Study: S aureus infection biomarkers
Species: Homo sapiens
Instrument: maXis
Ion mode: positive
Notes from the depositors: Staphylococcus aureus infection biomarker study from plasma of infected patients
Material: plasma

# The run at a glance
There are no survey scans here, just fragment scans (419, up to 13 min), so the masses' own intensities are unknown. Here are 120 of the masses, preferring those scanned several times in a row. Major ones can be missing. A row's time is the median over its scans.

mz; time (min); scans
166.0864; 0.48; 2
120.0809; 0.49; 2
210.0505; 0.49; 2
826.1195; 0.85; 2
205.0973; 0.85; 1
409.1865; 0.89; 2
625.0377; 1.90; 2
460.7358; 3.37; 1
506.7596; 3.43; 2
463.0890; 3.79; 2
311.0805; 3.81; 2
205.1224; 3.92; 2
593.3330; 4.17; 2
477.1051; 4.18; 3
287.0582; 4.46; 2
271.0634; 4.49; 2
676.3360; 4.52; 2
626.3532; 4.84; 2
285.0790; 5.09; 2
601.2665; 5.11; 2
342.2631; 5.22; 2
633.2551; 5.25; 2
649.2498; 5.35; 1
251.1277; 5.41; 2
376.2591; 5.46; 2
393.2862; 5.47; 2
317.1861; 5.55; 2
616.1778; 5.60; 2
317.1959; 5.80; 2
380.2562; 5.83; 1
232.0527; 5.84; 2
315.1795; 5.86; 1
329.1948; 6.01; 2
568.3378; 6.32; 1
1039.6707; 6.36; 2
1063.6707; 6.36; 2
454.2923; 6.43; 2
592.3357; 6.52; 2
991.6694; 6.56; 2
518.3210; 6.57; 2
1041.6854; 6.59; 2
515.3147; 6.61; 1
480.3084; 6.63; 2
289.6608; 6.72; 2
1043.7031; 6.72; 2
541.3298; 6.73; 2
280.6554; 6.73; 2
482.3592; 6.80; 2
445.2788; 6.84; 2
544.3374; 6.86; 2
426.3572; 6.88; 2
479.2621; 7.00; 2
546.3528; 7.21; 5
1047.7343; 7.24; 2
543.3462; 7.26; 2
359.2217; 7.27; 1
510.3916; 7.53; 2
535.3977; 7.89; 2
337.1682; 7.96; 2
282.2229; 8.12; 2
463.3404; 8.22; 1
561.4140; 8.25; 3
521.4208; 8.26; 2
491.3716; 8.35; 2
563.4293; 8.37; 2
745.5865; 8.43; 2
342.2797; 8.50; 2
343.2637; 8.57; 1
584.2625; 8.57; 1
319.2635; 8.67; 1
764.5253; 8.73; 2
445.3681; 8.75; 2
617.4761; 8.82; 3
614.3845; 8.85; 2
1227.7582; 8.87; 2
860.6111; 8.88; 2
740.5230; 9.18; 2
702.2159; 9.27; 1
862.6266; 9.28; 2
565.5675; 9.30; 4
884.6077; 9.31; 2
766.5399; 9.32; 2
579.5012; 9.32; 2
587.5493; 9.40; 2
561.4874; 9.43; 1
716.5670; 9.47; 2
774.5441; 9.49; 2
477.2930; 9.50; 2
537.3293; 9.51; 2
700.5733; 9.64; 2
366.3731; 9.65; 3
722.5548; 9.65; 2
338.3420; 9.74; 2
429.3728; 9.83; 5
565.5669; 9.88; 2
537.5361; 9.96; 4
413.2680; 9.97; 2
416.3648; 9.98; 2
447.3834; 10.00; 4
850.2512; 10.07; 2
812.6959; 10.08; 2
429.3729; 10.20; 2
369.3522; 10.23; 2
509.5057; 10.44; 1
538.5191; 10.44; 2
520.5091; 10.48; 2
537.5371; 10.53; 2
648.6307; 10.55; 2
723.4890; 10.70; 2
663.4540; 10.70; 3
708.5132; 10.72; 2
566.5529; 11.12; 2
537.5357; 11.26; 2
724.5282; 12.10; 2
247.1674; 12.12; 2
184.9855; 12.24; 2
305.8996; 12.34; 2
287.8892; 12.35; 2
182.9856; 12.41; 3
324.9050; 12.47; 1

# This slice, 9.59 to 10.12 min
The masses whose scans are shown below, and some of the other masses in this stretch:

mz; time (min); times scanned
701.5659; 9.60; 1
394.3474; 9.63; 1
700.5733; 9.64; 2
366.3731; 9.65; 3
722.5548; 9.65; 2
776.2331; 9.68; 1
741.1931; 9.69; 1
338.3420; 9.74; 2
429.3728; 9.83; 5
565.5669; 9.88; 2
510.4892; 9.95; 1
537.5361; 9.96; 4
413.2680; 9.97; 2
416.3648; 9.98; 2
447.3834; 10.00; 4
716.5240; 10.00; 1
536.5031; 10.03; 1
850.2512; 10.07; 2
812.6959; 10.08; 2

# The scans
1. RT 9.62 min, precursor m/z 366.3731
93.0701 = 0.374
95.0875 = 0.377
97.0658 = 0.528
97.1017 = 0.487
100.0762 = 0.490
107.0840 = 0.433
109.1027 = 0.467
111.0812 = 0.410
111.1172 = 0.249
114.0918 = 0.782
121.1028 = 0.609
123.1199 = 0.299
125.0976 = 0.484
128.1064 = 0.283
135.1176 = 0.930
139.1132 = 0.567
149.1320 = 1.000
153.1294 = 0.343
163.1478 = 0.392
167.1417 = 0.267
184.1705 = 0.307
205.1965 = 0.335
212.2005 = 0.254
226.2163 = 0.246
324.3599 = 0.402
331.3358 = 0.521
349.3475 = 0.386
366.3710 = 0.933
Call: A weak lead: FA 24:1 amide, C24H47NO, [M+H]+. Confidence 0.52.
Peaks: 366.3710: C24H48NO+ precursor | 349.3475: C24H45O+ | 331.3358: C24H43+ | 226.2163: C14H28NO+ | 212.2005: C13H26NO+ | 184.1705: C11H22NO+ | 163.1478: C12H19+ | 149.1320: C11H17+ | 135.1176: C10H15+ | 128.1064: C7H14NO+ | 114.0918: C6H12NO+ | 111.1172: C8H15+ | 111.0812: C7H11O+ | 100.0762: C5H10NO+ | 97.1017: C7H13+ | 97.0658: C6H9O+ | 93.0701: C7H9+

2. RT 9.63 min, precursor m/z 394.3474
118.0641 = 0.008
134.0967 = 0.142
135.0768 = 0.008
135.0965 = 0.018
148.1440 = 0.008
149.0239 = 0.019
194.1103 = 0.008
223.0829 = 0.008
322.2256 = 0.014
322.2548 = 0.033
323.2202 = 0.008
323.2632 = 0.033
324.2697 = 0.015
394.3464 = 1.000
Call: Tentatively DODPA, CC(C)(C)CC(C)(C)c1ccc(Nc2ccc(C(C)(C)CC(C)(C)C)cc2)cc1 (C28H43N, [M+H]+). Confidence 0.69. Likely class: Benzene and substituted derivatives.
Peaks: 394.3464: C28H44N+ precursor | 324.2697: C23H34N+ | 323.2632: C23H33N+• | 322.2548: C23H32N+ | 134.0967: C9H12N+
Possible structures for C28H43N [M+H]+ (probability): DODPA, CC(C)(C)CC(C)(C)c1ccc(Nc2ccc(C(C)(C)CC(C)(C)C)cc2)cc1, p=0.69 | CCCCCC(C)(C)c1ccc(Nc2ccc(C(C)(C)CCCCC)cc2)cc1, p=0.12 | CCC(C)(C)C(C)(C)c1ccc(Nc2ccc(C(C)(C)C(C)(C)CC)cc2)cc1, p=0.04 | none of these, p=0.15

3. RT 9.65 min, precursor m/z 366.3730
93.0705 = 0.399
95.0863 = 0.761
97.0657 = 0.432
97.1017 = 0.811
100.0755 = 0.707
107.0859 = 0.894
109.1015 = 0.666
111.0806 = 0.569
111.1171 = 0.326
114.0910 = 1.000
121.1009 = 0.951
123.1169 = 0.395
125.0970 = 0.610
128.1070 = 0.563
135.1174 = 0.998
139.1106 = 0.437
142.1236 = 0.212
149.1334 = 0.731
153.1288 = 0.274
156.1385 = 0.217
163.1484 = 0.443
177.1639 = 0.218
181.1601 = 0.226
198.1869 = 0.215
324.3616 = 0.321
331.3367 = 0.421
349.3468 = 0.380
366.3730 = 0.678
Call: A weak lead: FA 24:1 amide, C24H47NO, [M+H]+. Confidence 0.53.
Peaks: 366.3730: C24H48NO+ precursor | 349.3468: C24H45O+ | 331.3367: C24H43+ | 324.3616: C22H46N+ | 181.1601: C12H21O+ | 177.1639: C13H21+ | 163.1484: C12H19+ | 156.1385: C9H18NO+ | 149.1334: C11H17+ | 142.1236: C8H16NO+ | 135.1174: C10H15+ | 128.1070: C7H14NO+ | 125.0970: C8H13O+ | 123.1169: C9H15+ | 121.1009: C9H13+ | 114.0910: C6H12NO+ | 111.1171: C8H15+ | 111.0806: C7H11O+ | 109.1015: C8H13+ | 107.0859: C8H11+ | 100.0755: C5H10NO+ | 97.1017: C7H13+ | 97.0657: C6H9O+ | 95.0863: C7H11+ | 93.0705: C7H9+

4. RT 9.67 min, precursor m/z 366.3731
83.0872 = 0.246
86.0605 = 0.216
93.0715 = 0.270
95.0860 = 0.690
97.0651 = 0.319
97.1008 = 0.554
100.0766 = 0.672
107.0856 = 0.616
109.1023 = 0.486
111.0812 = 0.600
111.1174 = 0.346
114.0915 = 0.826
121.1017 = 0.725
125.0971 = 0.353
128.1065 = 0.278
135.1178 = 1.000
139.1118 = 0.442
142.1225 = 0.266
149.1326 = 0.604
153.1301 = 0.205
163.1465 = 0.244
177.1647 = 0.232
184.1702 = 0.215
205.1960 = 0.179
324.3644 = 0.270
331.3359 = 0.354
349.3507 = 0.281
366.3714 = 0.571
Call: A weak lead: FA 24:1 amide, C24H47NO, [M+H]+. Confidence 0.53.
Peaks: 366.3714: C24H48NO+ precursor | 331.3359: C24H43+ | 324.3644: C22H46N+ | 184.1702: C11H22NO+ | 177.1647: C13H21+ | 149.1326: C11H17+ | 142.1225: C8H16NO+ | 139.1118: C9H15O+ | 135.1178: C10H15+ | 128.1065: C7H14NO+ | 125.0971: C8H13O+ | 121.1017: C9H13+ | 114.0915: C6H12NO+ | 111.1174: C8H15+ | 111.0812: C7H11O+ | 109.1023: C8H13+ | 107.0856: C8H11+ | 100.0766: C5H10NO+ | 97.1008: C7H13+ | 97.0651: C6H9O+ | 95.0860: C7H11+ | 86.0605: C4H8NO+

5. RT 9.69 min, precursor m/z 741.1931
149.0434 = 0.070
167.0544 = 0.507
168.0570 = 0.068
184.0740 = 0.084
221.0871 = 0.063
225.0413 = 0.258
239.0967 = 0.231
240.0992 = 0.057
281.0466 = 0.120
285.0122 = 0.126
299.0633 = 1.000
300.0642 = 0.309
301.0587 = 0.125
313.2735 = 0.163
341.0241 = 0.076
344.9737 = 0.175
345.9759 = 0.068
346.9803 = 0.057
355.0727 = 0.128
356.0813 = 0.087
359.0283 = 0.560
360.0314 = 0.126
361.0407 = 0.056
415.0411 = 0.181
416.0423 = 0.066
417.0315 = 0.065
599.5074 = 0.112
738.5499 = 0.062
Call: Reads as siloxane background ion. Confidence 0.95.

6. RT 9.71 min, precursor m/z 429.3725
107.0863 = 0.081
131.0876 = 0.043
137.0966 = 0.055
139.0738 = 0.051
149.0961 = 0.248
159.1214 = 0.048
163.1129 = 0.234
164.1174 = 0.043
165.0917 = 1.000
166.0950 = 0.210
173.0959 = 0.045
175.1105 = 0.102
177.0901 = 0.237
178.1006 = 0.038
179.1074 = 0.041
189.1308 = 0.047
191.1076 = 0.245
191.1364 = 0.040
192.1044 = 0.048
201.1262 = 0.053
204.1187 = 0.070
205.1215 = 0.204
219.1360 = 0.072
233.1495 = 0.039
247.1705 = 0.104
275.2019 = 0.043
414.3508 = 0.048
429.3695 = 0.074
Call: Likely formula C29H48O2 ([M+H]+, ion C29H49O2+). Confidence 0.71. Likely class: Prenol lipids.
Peaks: 429.3695: C29H49O2+ precursor | 275.2019: C18H27O2+ | 247.1705: C16H23O2+ | 205.1215: C13H17O2+ | 191.1076: C12H15O2+ | 179.1074: C11H15O2+ | 173.0959: C12H13O+ | 165.0917: C10H13O2+ | 163.1129: C11H15O+ | 149.0961: C10H13O+ | 137.0966: C9H13O+ | 107.0863: C8H11+

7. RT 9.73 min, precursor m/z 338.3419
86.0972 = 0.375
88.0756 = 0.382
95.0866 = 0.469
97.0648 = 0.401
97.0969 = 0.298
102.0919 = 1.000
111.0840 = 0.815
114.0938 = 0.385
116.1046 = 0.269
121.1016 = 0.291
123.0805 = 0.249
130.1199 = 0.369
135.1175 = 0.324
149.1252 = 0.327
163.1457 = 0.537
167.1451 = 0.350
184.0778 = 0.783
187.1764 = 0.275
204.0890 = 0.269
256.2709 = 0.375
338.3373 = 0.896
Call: By mass alone: 135.1175 C10H15+, 121.1016 C9H13+, 102.0919 C5H12NO+, 95.0866 C7H11+, 88.0756 C4H10NO+, 86.0972 C5H12N+.

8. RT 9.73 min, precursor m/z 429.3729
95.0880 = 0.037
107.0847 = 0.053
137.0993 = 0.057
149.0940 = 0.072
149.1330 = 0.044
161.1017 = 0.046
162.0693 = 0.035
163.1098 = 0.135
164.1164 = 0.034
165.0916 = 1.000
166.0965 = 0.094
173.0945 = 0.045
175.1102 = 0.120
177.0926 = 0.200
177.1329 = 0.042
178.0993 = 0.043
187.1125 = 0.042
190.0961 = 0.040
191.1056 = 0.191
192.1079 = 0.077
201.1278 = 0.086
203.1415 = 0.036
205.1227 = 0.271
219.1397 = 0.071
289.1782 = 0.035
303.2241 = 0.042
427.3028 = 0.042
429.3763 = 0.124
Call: The ion is C29H49O2+. A better scan would help confirm this. Confidence 0.96.
Peaks: 429.3763: C29H49O2+ precursor | 205.1227: C13H17O2+ | 201.1278: C14H17O+ | 187.1125: C13H15O+ | 165.0916: C10H13O2+ | 149.1330: C11H17+ | 107.0847: C8H11+

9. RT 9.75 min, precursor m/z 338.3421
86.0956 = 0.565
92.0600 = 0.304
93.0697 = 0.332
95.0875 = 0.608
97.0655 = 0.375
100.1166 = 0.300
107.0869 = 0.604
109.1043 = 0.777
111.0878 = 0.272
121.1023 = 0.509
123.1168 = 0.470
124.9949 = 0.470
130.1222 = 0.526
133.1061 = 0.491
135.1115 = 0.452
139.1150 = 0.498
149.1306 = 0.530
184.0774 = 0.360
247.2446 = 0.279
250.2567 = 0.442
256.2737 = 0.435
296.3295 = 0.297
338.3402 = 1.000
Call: Best ion formula, uncertain: C22H44NO+. A better scan would help confirm this.

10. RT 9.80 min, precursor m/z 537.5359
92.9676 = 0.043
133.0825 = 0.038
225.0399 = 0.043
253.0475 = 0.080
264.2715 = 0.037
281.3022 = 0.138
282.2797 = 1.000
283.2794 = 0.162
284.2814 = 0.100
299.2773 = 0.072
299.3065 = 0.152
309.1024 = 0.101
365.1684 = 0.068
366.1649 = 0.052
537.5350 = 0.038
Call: Likely formula C34H68N2O2 ([M+H]+, ion C34H69N2O2+). A better scan would help confirm this. Confidence 0.79.
Peaks: 537.5350: C34H69N2O2+ precursor | 299.3065: C18H39N2O+ | 282.2797: C18H36NO+
Possible structures for C34H68N2O2 [M+H]+ (probability): N-[2-(hexadecanoylamino)ethyl]hexadecanamide, CCCCCCCCCCCCCCCC(=O)NCCNC(=O)CCCCCCCCCCCCCCC, p=0.33 | 2-hexyl-N-[2-(2-hexyldecanoylamino)ethyl]decanamide, CCCCCCCCC(CCCCCC)C(=O)NCCNC(=O)C(CCCCCC)CCCCCCCC, p=0.03 | none of these, p=0.64

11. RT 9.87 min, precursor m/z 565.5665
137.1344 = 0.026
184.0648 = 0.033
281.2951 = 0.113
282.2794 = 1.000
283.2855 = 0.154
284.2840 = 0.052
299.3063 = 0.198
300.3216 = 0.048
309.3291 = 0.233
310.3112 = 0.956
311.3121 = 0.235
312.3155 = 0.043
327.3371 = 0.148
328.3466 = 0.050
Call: Likely N-[2-(hexadecanoylamino)ethyl]octadecanamide, CCCCCCCCCCCCCCCCCC(=O)NCCNC(=O)CCCCCCCCCCCCCCC or a close isomer (C36H72N2O2, [M+H]+). Confidence 0.73.
Peaks: 327.3371: C20H43N2O+ | 310.3112: C20H40NO+ | 299.3063: C18H39N2O+ | 282.2794: C18H36NO+ | 281.2951: C18H37N2+

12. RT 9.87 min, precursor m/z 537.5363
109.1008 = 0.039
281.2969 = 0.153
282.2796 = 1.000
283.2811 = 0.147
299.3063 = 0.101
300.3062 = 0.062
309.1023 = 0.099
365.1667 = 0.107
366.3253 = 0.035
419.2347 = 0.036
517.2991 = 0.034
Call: [M+H]+ of C34H68N2O2; a weak lead is N-[2-(hexadecanoylamino)ethyl]hexadecanamide, CCCCCCCCCCCCCCCC(=O)NCCNC(=O)CCCCCCCCCCCCCCC or something close to it. Confidence 0.66.
Peaks: 299.3063: C18H39N2O+ | 282.2796: C18H36NO+ | 281.2969: C18H37N2+

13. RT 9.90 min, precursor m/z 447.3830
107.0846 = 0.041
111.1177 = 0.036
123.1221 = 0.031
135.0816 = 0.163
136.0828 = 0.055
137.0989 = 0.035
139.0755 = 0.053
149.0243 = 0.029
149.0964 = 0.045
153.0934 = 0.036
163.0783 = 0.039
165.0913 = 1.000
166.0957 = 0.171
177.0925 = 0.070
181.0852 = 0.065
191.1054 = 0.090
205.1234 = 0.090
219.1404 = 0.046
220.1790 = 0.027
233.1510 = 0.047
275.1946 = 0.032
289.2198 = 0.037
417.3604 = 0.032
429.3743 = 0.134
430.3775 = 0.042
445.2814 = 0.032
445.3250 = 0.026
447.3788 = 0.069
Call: [M+H]+ of C29H50O3; a weak lead is Cc1c(C)c2c(c(C)c1O)CCC(C)(CCCC(C)CC(O)CC(C)CCCC(C)C)O2 or something close to it. Confidence 0.51.
Peaks: 447.3788: C29H51O3+ precursor | 429.3743: C29H49O2+ | 205.1234: C13H17O2+ | 181.0852: C10H13O3+ | 165.0913: C10H13O2+ | 149.0964: C10H13O+ | 139.0755: C8H11O2+ | 135.0816: C9H11O+

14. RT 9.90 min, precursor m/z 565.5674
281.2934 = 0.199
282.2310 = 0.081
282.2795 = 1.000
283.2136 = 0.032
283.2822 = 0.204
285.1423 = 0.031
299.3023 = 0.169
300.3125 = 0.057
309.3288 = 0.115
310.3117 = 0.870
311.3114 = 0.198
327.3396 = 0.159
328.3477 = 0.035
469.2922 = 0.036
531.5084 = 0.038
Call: Likely N-[2-(hexadecanoylamino)ethyl]octadecanamide, CCCCCCCCCCCCCCCCCC(=O)NCCNC(=O)CCCCCCCCCCCCCCC or a close isomer (C36H72N2O2, [M+H]+). Confidence 0.73.
Peaks: 310.3117: C20H40NO+ | 309.3288: C20H41N2+ | 282.2795: C18H36NO+

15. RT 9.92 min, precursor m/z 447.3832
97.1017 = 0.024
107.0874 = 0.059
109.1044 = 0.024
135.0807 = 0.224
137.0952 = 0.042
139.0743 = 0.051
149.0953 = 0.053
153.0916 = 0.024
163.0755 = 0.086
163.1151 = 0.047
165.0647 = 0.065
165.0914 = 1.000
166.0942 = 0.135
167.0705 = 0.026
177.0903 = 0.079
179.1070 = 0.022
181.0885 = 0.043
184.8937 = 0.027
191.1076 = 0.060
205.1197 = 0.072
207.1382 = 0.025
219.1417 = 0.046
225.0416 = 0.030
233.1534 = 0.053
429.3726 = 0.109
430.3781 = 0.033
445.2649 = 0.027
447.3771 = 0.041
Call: Likely formula C29H50O3 ([M+H]+, ion C29H51O3+). Confidence 0.84.
Peaks: 429.3726: C29H49O2+ | 233.1534: C15H21O2+ | 191.1076: C12H15O2+ | 177.0903: C11H13O2+ | 165.0914: C10H13O2+ | 163.0755: C10H11O2+ | 149.0953: C10H13O+ | 135.0807: C9H11O+
Possible structures for C29H50O3 [M+H]+ (probability): Tocopherylquinone, CC1=C(C)C(=O)C(CCC(C)(O)CCCC(C)CCCC(C)CCCC(C)C)=C(C)C1=O, p=0.50 | CC1=C(C)C(=O)C2(CCC(C)CCCC(C)CCCC(C)CCCC(C)C)OC2(C)C1=O, p=0.06 | CC1=C(C)C2=C(CCC(C)(CCCC(C)CCCC(C)CCCC(C)C)O2)C(C)(O)C1=O, p=0.06 | Cc1c(O)c(C)c2c(c1CO)OC(C)(CCCC(C)CCCC(C)CCCC(C)C)CC2, p=0.05 | CC1=C(C)C(C)(O)C(=O)C2=C1OC(C)(CCCC(C)CCCC(C)CCCC(C)C)CC2, p=0.04 | none of these, p=0.29

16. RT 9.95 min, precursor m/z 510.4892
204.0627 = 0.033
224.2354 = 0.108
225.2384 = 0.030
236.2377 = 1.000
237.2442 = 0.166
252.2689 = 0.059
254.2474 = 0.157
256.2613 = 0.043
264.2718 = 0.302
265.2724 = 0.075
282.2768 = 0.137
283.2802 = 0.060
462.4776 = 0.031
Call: Likely the lipid Cer 32:1;O2 (C32H63NO3, [M+H]+). A better scan would help confirm this. Confidence 0.73.
Peaks: 254.2474: C16H32NO+ | 252.2689: C17H34N+ | 236.2377: C16H30N+

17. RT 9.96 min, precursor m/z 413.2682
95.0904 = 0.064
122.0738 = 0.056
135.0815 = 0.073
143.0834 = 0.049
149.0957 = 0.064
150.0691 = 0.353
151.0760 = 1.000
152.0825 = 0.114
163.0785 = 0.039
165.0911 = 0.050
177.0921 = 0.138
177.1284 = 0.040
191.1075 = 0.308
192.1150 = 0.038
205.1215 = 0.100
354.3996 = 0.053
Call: Best ion formula, uncertain: C26H37O4+. Confidence 0.86.
Peaks: 205.1215: C13H17O2+ | 191.1075: C12H15O2+ | 177.0921: C11H13O2+ | 165.0911: C10H13O2+ | 152.0825: C9H12O2+• | 151.0760: C9H11O2+ | 149.0957: C10H13O+ | 135.0815: C9H11O+

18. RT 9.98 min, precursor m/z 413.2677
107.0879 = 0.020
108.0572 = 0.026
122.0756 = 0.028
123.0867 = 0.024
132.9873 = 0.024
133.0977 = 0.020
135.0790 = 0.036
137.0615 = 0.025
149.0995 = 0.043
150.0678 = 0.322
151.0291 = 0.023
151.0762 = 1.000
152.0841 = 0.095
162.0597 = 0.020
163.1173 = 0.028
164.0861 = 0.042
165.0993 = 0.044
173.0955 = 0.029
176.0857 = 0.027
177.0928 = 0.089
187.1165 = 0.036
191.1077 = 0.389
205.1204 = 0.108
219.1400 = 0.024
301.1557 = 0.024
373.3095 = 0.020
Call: Best ion formula, uncertain: C26H37O4+. Confidence 0.86.
Peaks: 191.1077: C12H15O2+ | 151.0762: C9H11O2+ | 150.0678: C9H10O2+•

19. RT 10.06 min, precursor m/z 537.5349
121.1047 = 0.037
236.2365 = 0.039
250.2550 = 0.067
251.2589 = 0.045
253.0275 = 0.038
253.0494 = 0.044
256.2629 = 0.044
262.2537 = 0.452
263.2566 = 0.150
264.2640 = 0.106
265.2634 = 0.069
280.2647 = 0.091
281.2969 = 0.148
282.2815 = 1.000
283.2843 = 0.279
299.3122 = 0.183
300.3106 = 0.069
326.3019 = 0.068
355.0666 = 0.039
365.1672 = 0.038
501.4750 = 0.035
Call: The ion is C34H69N2O2+. A better scan would help confirm this.

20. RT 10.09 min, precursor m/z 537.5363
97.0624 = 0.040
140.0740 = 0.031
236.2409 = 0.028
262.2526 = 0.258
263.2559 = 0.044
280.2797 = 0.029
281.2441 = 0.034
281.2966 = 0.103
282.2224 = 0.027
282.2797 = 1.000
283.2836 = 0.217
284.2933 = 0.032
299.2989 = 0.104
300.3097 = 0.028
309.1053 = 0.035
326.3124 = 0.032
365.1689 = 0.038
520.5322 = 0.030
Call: Likely formula C34H68N2O2 ([M+H]+, ion C34H69N2O2+). A better scan would help confirm this. Confidence 0.93.
Peaks: 282.2797: C18H36NO+ | 281.2966: C18H37N2+ | 262.2526: C18H32N+
Possible structures for C34H68N2O2 [M+H]+ (probability): N-[2-(hexadecanoylamino)ethyl]hexadecanamide, CCCCCCCCCCCCCCCC(=O)NCCNC(=O)CCCCCCCCCCCCCCC, p=0.45 | none of these, p=0.55

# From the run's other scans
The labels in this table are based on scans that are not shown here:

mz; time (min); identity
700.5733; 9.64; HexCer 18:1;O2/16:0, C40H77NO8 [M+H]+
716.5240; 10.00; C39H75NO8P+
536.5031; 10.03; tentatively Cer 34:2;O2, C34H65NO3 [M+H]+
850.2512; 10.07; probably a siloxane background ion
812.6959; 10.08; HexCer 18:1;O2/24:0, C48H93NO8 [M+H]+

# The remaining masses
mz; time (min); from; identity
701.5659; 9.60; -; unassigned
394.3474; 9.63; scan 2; tentatively DODPA, C28H43N [M+H]+, usually a lab contaminant
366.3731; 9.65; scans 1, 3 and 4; tentatively FA 24:1 amide, C24H47NO [M+H]+, usually a lab contaminant
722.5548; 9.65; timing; probably [M+Na]+ of the molecule that gives 700.5733 (HexCer 18:1;O2/16:0)
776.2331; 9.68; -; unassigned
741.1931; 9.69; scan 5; probably a siloxane background ion
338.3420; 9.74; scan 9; tentatively C22H44NO+
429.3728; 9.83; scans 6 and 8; probably C29H48O2 [M+H]+
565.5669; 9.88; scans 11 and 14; likely N-[2-(hexadecanoylamino)ethyl]octadecanamide or an isomer, C36H72N2O2 [M+H]+, usually a lab contaminant
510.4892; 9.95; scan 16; likely Cer 32:1;O2, C32H63NO3 [M+H]+
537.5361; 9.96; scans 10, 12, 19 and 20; tentatively N-[2-(hexadecanoylamino)ethyl]hexadecanamide or an isomer, C34H68N2O2 [M+H]+, usually a lab contaminant
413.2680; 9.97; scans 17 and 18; tentatively C26H37O4+
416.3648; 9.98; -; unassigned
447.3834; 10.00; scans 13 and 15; tentatively Cc1c(C)c2c(c(C)c1O)CCC(C)(CCCC(C)CC(O)CC(C)CCCC(C)C)O2 or an isomer, C29H50O3 [M+H]+

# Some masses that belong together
- At 9.64 min, 2 masses probably come from one molecule, HexCer 18:1;O2/16:0 (C40H77NO8): 700.5733 [M+H]+ and 722.5548 [M+Na]+.